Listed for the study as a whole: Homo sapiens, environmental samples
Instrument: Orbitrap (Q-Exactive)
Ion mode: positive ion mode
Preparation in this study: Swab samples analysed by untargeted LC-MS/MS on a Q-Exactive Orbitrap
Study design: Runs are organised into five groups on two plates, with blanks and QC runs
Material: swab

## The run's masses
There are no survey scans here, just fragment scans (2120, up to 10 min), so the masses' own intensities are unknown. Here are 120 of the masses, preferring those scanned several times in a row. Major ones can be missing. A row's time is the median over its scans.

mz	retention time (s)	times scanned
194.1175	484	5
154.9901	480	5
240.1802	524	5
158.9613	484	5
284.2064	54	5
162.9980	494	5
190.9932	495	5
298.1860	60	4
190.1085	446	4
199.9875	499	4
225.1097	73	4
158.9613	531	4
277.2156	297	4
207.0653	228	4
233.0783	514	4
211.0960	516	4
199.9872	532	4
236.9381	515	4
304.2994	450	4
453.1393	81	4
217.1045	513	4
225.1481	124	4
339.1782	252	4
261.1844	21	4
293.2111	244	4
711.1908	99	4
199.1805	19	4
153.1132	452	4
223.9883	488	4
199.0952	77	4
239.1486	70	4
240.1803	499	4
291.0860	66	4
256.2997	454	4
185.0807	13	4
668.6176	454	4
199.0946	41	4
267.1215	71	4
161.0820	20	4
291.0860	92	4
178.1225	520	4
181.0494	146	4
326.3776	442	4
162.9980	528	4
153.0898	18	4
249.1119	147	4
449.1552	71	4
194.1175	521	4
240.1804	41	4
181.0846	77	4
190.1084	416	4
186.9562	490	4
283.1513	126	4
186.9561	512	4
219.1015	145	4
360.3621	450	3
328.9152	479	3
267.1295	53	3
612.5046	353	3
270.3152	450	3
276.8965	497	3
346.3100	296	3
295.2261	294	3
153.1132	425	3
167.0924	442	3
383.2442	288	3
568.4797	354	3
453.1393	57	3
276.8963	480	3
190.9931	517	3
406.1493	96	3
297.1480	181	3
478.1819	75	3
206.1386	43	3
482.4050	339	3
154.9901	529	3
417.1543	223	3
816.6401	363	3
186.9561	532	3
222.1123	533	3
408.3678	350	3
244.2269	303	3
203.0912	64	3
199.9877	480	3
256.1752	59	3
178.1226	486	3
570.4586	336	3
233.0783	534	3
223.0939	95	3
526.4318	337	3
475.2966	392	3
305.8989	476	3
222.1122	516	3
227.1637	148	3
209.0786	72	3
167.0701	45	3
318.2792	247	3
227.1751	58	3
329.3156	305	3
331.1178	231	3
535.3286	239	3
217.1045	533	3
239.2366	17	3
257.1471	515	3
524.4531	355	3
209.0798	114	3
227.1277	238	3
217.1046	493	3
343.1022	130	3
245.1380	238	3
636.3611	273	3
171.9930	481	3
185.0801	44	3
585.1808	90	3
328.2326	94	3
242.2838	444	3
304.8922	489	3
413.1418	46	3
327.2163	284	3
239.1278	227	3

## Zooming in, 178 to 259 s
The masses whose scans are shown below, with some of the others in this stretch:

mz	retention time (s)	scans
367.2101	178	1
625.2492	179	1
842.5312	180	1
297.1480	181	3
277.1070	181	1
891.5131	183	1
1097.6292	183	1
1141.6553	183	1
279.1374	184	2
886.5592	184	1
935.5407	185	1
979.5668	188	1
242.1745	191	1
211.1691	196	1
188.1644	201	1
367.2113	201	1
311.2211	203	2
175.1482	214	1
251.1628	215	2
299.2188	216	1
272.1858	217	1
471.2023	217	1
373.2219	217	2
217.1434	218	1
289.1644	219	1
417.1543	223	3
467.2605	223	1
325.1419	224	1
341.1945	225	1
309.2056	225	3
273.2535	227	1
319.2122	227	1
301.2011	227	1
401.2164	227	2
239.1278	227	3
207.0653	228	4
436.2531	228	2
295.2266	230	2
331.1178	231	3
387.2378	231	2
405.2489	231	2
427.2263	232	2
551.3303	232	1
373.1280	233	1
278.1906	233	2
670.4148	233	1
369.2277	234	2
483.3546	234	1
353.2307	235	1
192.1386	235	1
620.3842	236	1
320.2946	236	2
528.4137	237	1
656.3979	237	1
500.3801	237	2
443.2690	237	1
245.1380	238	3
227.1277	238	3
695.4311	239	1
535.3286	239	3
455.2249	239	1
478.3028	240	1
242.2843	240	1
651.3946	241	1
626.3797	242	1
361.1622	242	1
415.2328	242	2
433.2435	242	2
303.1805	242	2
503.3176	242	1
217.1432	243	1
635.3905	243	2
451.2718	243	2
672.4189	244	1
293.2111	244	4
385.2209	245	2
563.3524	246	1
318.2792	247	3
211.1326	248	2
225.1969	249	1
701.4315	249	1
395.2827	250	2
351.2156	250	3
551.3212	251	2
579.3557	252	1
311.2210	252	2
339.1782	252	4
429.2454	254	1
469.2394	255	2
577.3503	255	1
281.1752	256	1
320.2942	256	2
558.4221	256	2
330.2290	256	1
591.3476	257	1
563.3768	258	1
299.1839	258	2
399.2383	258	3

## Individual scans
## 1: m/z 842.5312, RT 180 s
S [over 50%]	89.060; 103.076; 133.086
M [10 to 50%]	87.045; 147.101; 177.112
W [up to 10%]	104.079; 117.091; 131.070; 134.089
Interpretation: Ion C37H80NO19+, likely [M+NH4]+ of C37H76O19; structure open.
Ranked candidates for C37H76O19 [M+NH4]+: COCCOCCOCCOCCOCCOCCOCCOCCOCCOCCOCCOCCOCCOCCOCCOCCOCCOCCO 0.49 | other 0.51
Fragment ions: 177.112 C8H17O4+ | 147.101 C7H15O3+ | 131.070 C6H11O3+ | 117.091 C6H13O2+ | 103.076 C5H11O2+ | 89.060 C4H9O2+ | 87.045 C4H7O2+

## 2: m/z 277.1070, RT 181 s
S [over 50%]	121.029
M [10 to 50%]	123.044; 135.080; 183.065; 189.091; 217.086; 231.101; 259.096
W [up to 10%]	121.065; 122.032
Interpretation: Ion C15H17O5+, likely [M+H]+ of C15H16O5; structure open.
Fragment ions: 259.096 C15H15O4+ (H2O lost) | 231.101 C14H15O3+ (CH2O2 lost) | 217.086 C13H13O3+ (C2H4O2 lost) | 189.091 C12H13O2+ (C3H4O3 lost) | 183.065 C9H11O4+ (C6H6O lost) | 135.080 C9H11O+ | 123.044 C7H7O2+ | 121.065 C8H9O+ | 121.029 C7H5O2+

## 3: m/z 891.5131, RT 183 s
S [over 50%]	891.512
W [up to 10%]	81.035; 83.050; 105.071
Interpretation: Tentative composition C39H80NaO20+. This ion alone may not settle the call.

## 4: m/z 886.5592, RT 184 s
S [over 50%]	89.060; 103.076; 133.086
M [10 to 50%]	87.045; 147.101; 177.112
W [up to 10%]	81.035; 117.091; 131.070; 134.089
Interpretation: Ion C39H84NO20+, likely [M+NH4]+ of C39H80O20; structure open.
Ranked candidates for C39H80O20 [M+NH4]+: COCCOCCOCCOCCOCCOCCOCCOCCOCCOCCOCCOCCOCCOCCOCCOCCOCCOCCOCCO 0.49 | other 0.51
Fragment ions: 177.112 C8H17O4+ | 147.101 C7H15O3+ | 131.070 C6H11O3+ | 117.091 C6H13O2+ | 103.076 C5H11O2+ | 89.060 C4H9O2+ | 87.045 C4H7O2+

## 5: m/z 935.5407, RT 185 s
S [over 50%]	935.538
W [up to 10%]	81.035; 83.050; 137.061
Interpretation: Tentative composition C41H84NaO21+. This ion alone may not settle the call.

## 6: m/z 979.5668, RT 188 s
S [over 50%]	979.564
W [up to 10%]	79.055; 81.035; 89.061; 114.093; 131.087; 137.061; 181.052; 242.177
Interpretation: Tentative composition C43H88NaO22+. This ion alone may not settle the call.

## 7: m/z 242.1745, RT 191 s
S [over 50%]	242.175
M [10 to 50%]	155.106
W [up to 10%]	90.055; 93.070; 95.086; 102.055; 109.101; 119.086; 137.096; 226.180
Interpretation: Composition C13H24NO3+; not identified further.
Fragment ions: 242.175 precursor | 155.106 C9H15O2+ (C4H9NO lost) | 137.096 C9H13O+ | 119.086 C9H11+ | 109.101 C8H13+ | 95.086 C7H11+ | 93.070 C7H9+

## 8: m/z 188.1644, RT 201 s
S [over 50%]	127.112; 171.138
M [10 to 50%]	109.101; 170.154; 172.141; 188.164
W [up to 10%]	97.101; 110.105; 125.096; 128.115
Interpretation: Ion C10H22NO2+, likely [M+H]+ of C10H21NO2; structure open.
Ranked candidates for C10H21NO2 [M+H]+: NAE 8:0, CCCCCCCC(=O)NCCO 0.35 | 2-aminoethyl octanoate, CCCCCCCC(=O)OCCN (in silico) 0.04 | other 0.61
Fragment ions: 188.164 precursor | 171.138 C10H19O2+ (NH3 lost) | 170.154 C10H20NO+ (H2O lost) | 127.112 C8H15O+ (C2H7NO lost) | 109.101 C8H13+

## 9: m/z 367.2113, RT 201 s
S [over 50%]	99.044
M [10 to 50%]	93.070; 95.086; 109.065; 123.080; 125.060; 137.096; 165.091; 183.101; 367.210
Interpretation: Tentative composition C20H31O6+.
Fragment ions: 367.210 precursor | 183.101 C10H15O3+ | 165.091 C10H13O2+ | 137.096 C9H13O+ | 125.060 C7H9O2+ | 123.080 C8H11O+ | 109.065 C7H9O+ | 99.044 C5H7O2+ | 95.086 C7H11+ | 93.070 C7H9+

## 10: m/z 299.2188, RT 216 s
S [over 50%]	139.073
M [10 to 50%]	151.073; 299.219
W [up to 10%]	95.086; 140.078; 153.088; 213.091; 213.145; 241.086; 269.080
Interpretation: Ion C13H27N6O2+, likely [M+H]+ of C13H26N6O2; structure open.
Ranked candidates for C13H26N6O2 [M+H]+: 2-N,4-N-bis(butoxymethyl)-1,3,5-triazine-2,4,6-triamine, CCCCOCNc1nc(N)nc(NCOCCCC)n1 0.42 | 2-N,2-N-bis(butoxymethyl)-1,3,5-triazine-2,4,6-triamine, CCCCOCN(COCCCC)c1nc(N)nc(N)n1 0.22 | other 0.36

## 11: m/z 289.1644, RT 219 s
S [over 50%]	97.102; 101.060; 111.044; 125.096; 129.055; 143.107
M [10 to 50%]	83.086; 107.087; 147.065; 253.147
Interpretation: Composition C14H25O6+; not identified further.
Fragment ions: 147.065 C6H11O4+ | 143.107 C8H15O2+ | 129.055 C6H9O3+ | 125.096 C8H13O+ | 111.044 C6H7O2+ | 101.060 C5H9O2+ | 97.102 C7H13+ | 83.086 C6H11+

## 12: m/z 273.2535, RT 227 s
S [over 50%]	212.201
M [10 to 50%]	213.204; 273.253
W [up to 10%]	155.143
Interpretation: Composition C15H33N2O2+; not identified further.
Fragment ions: 273.253 precursor | 212.201 C13H26NO+ (C2H7NO lost)

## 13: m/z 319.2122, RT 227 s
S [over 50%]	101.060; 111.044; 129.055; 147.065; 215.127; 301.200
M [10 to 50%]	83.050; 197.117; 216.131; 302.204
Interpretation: Ion C16H31O6+, likely [M+H]+ of C16H30O6; structure open. Likely class: Fatty Acyls.
Ranked candidates for C16H30O6 [M+H]+: bis(3-hydroxy-2,2-dimethylpropyl) hexanedioate, CC(C)(CO)COC(=O)CCCCC(=O)OCC(C)(C)CO 0.21 | bis(5-hydroxypentyl) hexanedioate, O=C(CCCCC(=O)OCCCCCO)OCCCCCO 0.05 | other 0.74
Fragment ions: 301.200 C16H29O5+ (H2O lost) | 215.127 C11H19O4+ | 147.065 C6H11O4+ | 129.055 C6H9O3+ | 111.044 C6H7O2+ | 101.060 C5H9O2+ | 83.050 C5H7O+

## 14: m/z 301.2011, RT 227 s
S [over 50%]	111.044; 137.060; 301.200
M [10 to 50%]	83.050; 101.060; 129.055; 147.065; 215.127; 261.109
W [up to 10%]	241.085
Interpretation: Appears at about the same time as scan 13, and the two masses fit one molecule, C16H30O6, as [M+H]+ there and [M+H-H2O]+ here. So this ion is probably C16H29O5+.
Fragment ions: 301.200 precursor | 215.127 C11H19O4+ (C5H10O lost) | 147.065 C6H11O4+ | 137.060 C8H9O2+ | 129.055 C6H9O3+ | 111.044 C6H7O2+ | 101.060 C5H9O2+ | 83.050 C5H7O+

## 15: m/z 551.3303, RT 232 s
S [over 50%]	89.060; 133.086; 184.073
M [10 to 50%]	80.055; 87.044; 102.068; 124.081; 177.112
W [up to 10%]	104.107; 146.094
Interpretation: By mass alone: 104.107 C5H14NO+, 89.060 C4H9O2+, 87.044 C4H7O2+. Often a marker: 89.060 (polyethylene glycol unit); isomers are possible.

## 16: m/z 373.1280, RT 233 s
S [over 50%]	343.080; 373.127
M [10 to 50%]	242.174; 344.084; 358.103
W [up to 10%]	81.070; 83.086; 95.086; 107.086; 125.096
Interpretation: Tentative composition C20H21O7+.
Ranked candidates for C20H20O7 [M+H]+: Tangeritin, COc1ccc(-c2cc(=O)c3c(OC)c(OC)c(OC)c(OC)c3o2)cc1 0.10 | Auranetin, COc1ccc(-c2oc3c(OC)c(OC)c(OC)cc3c(=O)c2OC)cc1 0.04 | other 0.86
Fragment ions: 373.127 precursor | 358.103 C19H18O7+• | 343.080 C18H15O7+ (C2H6 lost) | 125.096 C8H13O+ | 107.086 C8H11+ | 95.086 C7H11+ | 83.086 C6H11+ | 81.070 C6H9+

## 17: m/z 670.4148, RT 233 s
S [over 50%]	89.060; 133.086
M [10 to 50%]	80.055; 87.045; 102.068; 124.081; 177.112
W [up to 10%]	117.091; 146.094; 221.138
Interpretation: By mass alone: 117.091 C6H13O2+, 89.060 C4H9O2+, 87.045 C4H7O2+. Often a marker: 89.060 (polyethylene glycol unit); isomers are possible.

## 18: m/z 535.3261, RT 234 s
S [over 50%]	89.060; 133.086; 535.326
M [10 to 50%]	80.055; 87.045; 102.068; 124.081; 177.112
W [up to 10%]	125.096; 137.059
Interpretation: Formula only (level 4): ion C30H47O8+; adduct uncertain.
Fragment ions: 535.326 precursor | 137.059 C8H9O2+ | 125.096 C8H13O+ | 87.045 C4H7O2+

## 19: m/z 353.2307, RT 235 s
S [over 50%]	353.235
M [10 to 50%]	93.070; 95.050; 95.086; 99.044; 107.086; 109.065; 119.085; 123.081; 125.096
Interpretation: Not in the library, but it fragments like Sterebin A (CC(=O)C=CC1C(C)(O)C(O)C(O)C2C(C)(C)CCCC21C) offset by +42.0106 = +C2H2O. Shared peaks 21, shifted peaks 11. Likely C20H32O5, observed as [M+H]+. The formula is firmer than the structure.
Fragment ions: 353.235 precursor | 125.096 C8H13O+ | 123.081 C8H11O+ | 119.085 C9H11+ | 109.065 C7H9O+ | 107.086 C8H11+ | 99.044 C5H7O2+ | 95.086 C7H11+ | 95.050 C6H7O+ | 93.070 C7H9+

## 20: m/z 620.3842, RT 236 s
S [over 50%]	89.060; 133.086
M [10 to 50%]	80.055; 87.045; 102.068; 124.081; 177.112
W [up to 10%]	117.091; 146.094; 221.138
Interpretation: Tentative composition C27H58NO14+.
Ranked candidates for C27H54O14 [M+NH4]+: CCOC(=O)CCOCCOCCOCCOCCOCCOCCOCCOCCOCCOCCOCCO 0.39 | other 0.61
Fragment ions: 221.138 C10H21O5+ | 177.112 C8H17O4+ | 117.091 C6H13O2+ | 89.060 C4H9O2+ | 87.045 C4H7O2+

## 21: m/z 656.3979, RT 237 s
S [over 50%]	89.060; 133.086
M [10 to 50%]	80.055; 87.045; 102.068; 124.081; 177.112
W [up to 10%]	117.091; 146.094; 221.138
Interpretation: By mass alone: 117.091 C6H13O2+, 89.060 C4H9O2+, 87.045 C4H7O2+. Often a marker: 89.060 (polyethylene glycol unit); isomers are possible.

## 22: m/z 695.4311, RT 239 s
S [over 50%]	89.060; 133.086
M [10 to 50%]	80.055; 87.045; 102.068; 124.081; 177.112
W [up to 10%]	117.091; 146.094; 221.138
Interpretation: By mass alone: 117.091 C6H13O2+, 89.060 C4H9O2+, 87.045 C4H7O2+. Often a marker: 89.060 (polyethylene glycol unit); isomers are possible.

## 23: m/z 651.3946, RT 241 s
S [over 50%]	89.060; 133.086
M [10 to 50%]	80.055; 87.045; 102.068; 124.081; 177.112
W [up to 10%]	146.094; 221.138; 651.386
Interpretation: By mass alone: 89.060 C4H9O2+, 87.045 C4H7O2+. Often a marker: 89.060 (polyethylene glycol unit); isomers are possible.

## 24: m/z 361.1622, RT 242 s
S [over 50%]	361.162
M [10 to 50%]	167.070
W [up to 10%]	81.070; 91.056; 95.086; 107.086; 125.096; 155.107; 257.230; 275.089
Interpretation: Composition C18H26NaO6+; not identified further. This ion alone may not settle the call.
Fragment ions: 361.162 precursor | 275.089 C13H16NaO5+ (C5H10O lost) | 167.070 C9H11O3+ | 155.107 C9H15O2+ | 125.096 C8H13O+ | 107.086 C8H11+ | 95.086 C7H11+ | 81.070 C6H9+

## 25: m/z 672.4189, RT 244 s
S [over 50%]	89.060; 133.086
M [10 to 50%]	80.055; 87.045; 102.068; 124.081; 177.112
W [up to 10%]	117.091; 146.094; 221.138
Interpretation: By mass alone: 117.091 C6H13O2+, 89.060 C4H9O2+, 87.045 C4H7O2+. Often a marker: 89.060 (polyethylene glycol unit); isomers are possible.

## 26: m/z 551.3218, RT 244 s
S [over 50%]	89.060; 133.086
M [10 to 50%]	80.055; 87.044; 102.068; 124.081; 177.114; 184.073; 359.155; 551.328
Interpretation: Tentative composition C30H47O9+. This scan alone may not settle the call.
Fragment ions: 551.328 precursor | 89.060 C4H9O2+ | 87.044 C4H7O2+

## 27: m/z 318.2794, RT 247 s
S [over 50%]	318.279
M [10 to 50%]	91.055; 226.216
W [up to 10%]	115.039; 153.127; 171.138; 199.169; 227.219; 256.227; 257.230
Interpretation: Ion C21H36NO+, likely [M]+ of C21H36NO; structure open.
Ranked candidates for C21H36NO [M]+: CC(=O)CCCCCCCCCC[N+](C)(C)Cc1ccccc1 (in silico) 0.20 | benzyl-dodecanoyl-dimethylazanium, CCCCCCCCCCCC(=O)[N+](C)(C)Cc1ccccc1 0.03 | other 0.77
Fragment ions: 318.279 precursor | 226.216 C14H28NO+ (C7H8 lost) | 153.127 C10H17O+ | 91.055 C7H7+

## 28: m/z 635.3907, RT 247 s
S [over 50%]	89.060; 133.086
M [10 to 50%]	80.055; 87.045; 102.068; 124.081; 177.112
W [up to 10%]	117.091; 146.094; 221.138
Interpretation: Tentative composition C39H55O7+. This scan alone may not settle the call.
Fragment ions: 117.091 C6H13O2+ | 87.045 C4H7O2+

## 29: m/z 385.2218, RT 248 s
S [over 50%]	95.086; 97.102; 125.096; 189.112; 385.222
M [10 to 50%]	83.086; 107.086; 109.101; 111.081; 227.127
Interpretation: Tentative composition C20H33O7+. This ion alone may not settle the call.
Fragment ions: 385.222 precursor | 227.127 C12H19O4+ | 189.112 C9H17O4+ | 125.096 C8H13O+ | 111.081 C7H11O+ | 109.101 C8H13+ | 107.086 C8H11+ | 97.102 C7H13+ | 95.086 C7H11+ | 83.086 C6H11+

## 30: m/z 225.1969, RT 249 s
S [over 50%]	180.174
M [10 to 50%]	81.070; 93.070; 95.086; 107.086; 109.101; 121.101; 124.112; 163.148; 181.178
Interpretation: Composition C13H25N2O+; not identified further.
Fragment ions: 180.174 C12H22N+ (CH3NO lost) | 163.148 C12H19+ (CH6N2O lost) | 124.112 C8H14N+ | 121.101 C9H13+ | 109.101 C8H13+ | 107.086 C8H11+ | 95.086 C7H11+ | 93.070 C7H9+ | 81.070 C6H9+

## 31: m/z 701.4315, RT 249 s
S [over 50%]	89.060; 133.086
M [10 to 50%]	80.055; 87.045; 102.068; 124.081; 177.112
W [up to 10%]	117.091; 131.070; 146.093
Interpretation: By mass alone: 131.070 C6H11O3+, 117.091 C6H13O2+, 89.060 C4H9O2+, 87.045 C4H7O2+. Often a marker: 89.060 (polyethylene glycol unit); isomers are possible.

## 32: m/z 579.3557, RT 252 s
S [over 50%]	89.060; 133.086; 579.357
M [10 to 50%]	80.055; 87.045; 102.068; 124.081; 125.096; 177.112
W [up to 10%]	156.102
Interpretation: By mass alone: 125.096 C8H13O+, 89.060 C4H9O2+, 87.045 C4H7O2+. Often a marker: 89.060 (polyethylene glycol unit); isomers are possible.

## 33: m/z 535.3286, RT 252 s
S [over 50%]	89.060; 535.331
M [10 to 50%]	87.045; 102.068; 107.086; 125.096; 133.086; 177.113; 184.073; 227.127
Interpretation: By mass alone: 125.096 C8H13O+, 107.086 C8H11+, 89.060 C4H9O2+, 87.045 C4H7O2+. Often a marker: 89.060 (polyethylene glycol unit); isomers are possible.

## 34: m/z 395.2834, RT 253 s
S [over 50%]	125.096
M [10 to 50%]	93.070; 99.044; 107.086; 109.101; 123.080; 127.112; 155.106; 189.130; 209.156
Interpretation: By mass alone: 127.112 C8H15O+, 125.096 C8H13O+, 123.080 C8H11O+, 109.101 C8H13+, 107.086 C8H11+, 99.044 C5H7O2+, 93.070 C7H9+.

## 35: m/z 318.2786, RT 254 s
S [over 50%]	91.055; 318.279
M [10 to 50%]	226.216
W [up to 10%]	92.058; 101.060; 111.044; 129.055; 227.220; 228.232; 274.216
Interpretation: Ion C21H36NO+, likely [M]+ of C21H36NO; structure open. This scan alone may not settle the call.
Fragment ions: 318.279 precursor | 274.216 C18H28NO+ (C3H8 lost) | 228.232 C14H30NO+ (C7H6 lost) | 226.216 C14H28NO+ (C7H8 lost) | 91.055 C7H7+

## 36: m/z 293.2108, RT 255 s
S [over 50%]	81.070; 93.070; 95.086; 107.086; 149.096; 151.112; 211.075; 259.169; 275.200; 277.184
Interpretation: Neutral losses: H2O to 275.200. By mass alone: 107.086 C8H11+, 95.086 C7H11+, 93.070 C7H9+, 81.070 C6H9+.

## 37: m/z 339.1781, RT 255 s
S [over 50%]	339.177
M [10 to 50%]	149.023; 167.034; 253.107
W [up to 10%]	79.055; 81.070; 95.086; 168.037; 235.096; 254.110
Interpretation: By mass alone: 95.086 C7H11+, 81.070 C6H9+, 79.055 C6H7+.

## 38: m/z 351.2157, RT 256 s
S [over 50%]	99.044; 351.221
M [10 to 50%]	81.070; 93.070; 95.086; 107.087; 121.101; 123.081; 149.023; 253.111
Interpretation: By mass alone: 123.081 C8H11O+, 121.101 C9H13+, 99.044 C5H7O2+, 95.086 C7H11+, 93.070 C7H9+, 81.070 C6H9+.

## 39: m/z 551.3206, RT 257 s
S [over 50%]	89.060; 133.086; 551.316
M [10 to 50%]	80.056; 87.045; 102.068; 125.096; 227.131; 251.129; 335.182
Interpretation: By mass alone: 125.096 C8H13O+, 89.060 C4H9O2+, 87.045 C4H7O2+. Often a marker: 89.060 (polyethylene glycol unit); isomers are possible.

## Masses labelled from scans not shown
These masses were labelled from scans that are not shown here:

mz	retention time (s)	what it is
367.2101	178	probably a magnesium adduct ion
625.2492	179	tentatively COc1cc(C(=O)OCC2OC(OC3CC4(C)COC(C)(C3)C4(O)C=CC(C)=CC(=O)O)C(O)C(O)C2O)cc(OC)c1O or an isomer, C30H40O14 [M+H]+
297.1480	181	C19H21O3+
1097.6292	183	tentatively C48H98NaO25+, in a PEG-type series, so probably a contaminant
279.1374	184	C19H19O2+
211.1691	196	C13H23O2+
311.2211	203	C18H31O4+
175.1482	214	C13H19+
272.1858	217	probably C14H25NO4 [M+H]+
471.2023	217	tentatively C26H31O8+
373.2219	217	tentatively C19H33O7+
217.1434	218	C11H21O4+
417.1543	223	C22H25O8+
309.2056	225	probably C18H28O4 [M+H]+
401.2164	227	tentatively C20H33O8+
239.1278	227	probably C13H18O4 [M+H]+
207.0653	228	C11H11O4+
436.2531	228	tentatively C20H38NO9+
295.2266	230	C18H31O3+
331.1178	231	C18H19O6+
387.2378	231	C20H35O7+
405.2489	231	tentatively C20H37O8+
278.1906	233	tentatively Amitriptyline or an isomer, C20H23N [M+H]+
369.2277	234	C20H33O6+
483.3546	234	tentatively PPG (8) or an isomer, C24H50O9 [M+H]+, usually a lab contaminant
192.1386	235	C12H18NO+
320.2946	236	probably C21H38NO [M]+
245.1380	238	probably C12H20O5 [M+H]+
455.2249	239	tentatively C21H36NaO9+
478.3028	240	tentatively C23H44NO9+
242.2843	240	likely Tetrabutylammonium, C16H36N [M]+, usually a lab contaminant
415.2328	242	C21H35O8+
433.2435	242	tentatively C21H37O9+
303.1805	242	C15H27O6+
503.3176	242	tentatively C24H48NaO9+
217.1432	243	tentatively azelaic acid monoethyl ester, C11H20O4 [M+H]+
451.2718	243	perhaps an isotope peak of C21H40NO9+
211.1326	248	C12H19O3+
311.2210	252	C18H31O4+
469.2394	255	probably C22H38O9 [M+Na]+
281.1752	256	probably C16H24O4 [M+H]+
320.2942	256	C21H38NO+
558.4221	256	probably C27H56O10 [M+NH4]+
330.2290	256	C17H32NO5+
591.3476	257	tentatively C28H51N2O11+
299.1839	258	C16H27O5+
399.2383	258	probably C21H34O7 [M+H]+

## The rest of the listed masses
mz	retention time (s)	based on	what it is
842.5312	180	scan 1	probably C37H76O19 [M+NH4]+, in a PEG-type series, so probably a contaminant
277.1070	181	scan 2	probably C15H16O5 [M+H]+
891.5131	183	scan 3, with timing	probably [M+Na]+ of the molecule that gives 886.5592 (C39H80O20), in a PEG-type series, so probably a contaminant
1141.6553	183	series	probably an ethoxylated polymer, one of a series 44.026 Da apart in neutral mass
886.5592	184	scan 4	probably C39H80O20 [M+NH4]+, in a PEG-type series, so probably a contaminant
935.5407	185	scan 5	tentatively C41H84NaO21+
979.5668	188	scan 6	tentatively C43H88NaO22+
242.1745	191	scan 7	C13H24NO3+
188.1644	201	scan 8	probably C10H21NO2 [M+H]+
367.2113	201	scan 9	tentatively C20H31O6+
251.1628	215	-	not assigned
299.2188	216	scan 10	probably C13H26N6O2 [M+H]+
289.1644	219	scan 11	C14H25O6+
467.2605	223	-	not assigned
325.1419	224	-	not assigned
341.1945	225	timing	probably [M+Na]+ of the molecule that gives 319.2122 (C16H30O6)
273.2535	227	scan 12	C15H33N2O2+
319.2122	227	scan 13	probably C16H30O6 [M+H]+
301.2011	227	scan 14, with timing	probably [M+H-H2O]+ of the molecule that gives 319.2122 (C16H30O6)
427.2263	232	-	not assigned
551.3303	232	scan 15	not assigned
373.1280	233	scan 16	tentatively C20H21O7+
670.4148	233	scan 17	not assigned
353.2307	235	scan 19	probably C20H32O5 [M+H]+
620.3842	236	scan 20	tentatively C27H58NO14+
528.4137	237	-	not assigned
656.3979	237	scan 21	not assigned
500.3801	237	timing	probably [M+NH4]+ of the molecule that gives 483.3546 (tentatively PPG (8) or an isomer), usually a lab contaminant
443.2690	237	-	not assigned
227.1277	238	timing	probably [M+H-H2O]+ of the molecule that gives 245.1380 (C12H20O5)
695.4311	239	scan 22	not assigned
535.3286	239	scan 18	C30H47O8+
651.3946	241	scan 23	not assigned
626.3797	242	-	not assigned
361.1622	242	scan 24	probably C18H26NaO6+
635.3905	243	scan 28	tentatively C39H55O7+
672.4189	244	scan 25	not assigned
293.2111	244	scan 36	not assigned
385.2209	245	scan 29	tentatively C20H33O7+
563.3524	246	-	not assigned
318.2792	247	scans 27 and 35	probably C21H36NO [M]+
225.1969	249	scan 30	C13H25N2O+
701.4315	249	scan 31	not assigned
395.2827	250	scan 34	not assigned
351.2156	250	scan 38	not assigned
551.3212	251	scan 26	tentatively C30H47O9+
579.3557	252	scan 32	not assigned
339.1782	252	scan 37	not assigned
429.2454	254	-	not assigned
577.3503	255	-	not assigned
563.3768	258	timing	probably [M+Na]+ of the molecule that gives 558.4221 (C27H56O10)

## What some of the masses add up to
- At 184 s, 2 masses probably come from one molecule, C39H80O20, in a PEG-type series, so probably a contaminant: 886.5592 [M+NH4]+ and 891.5131 [M+Na]+.
- At 227 s, 3 masses probably come from one molecule, C16H30O6: 319.2122 [M+H]+, 341.1945 [M+Na]+ and 301.2011 [M+H-H2O]+.
- At 234 s, 2 masses probably come from one molecule, tentatively PPG (8) or an isomer (C24H50O9), usually a lab contaminant: 483.3546 [M+H]+ and 500.3801 [M+NH4]+.
- At 238 s, 2 masses probably come from one molecule, C12H20O5: 245.1380 [M+H]+ and 227.1277 [M+H-H2O]+.
- At 256 s, 2 masses probably come from one molecule, C27H56O10: 558.4221 [M+NH4]+ and 563.3768 [M+Na]+.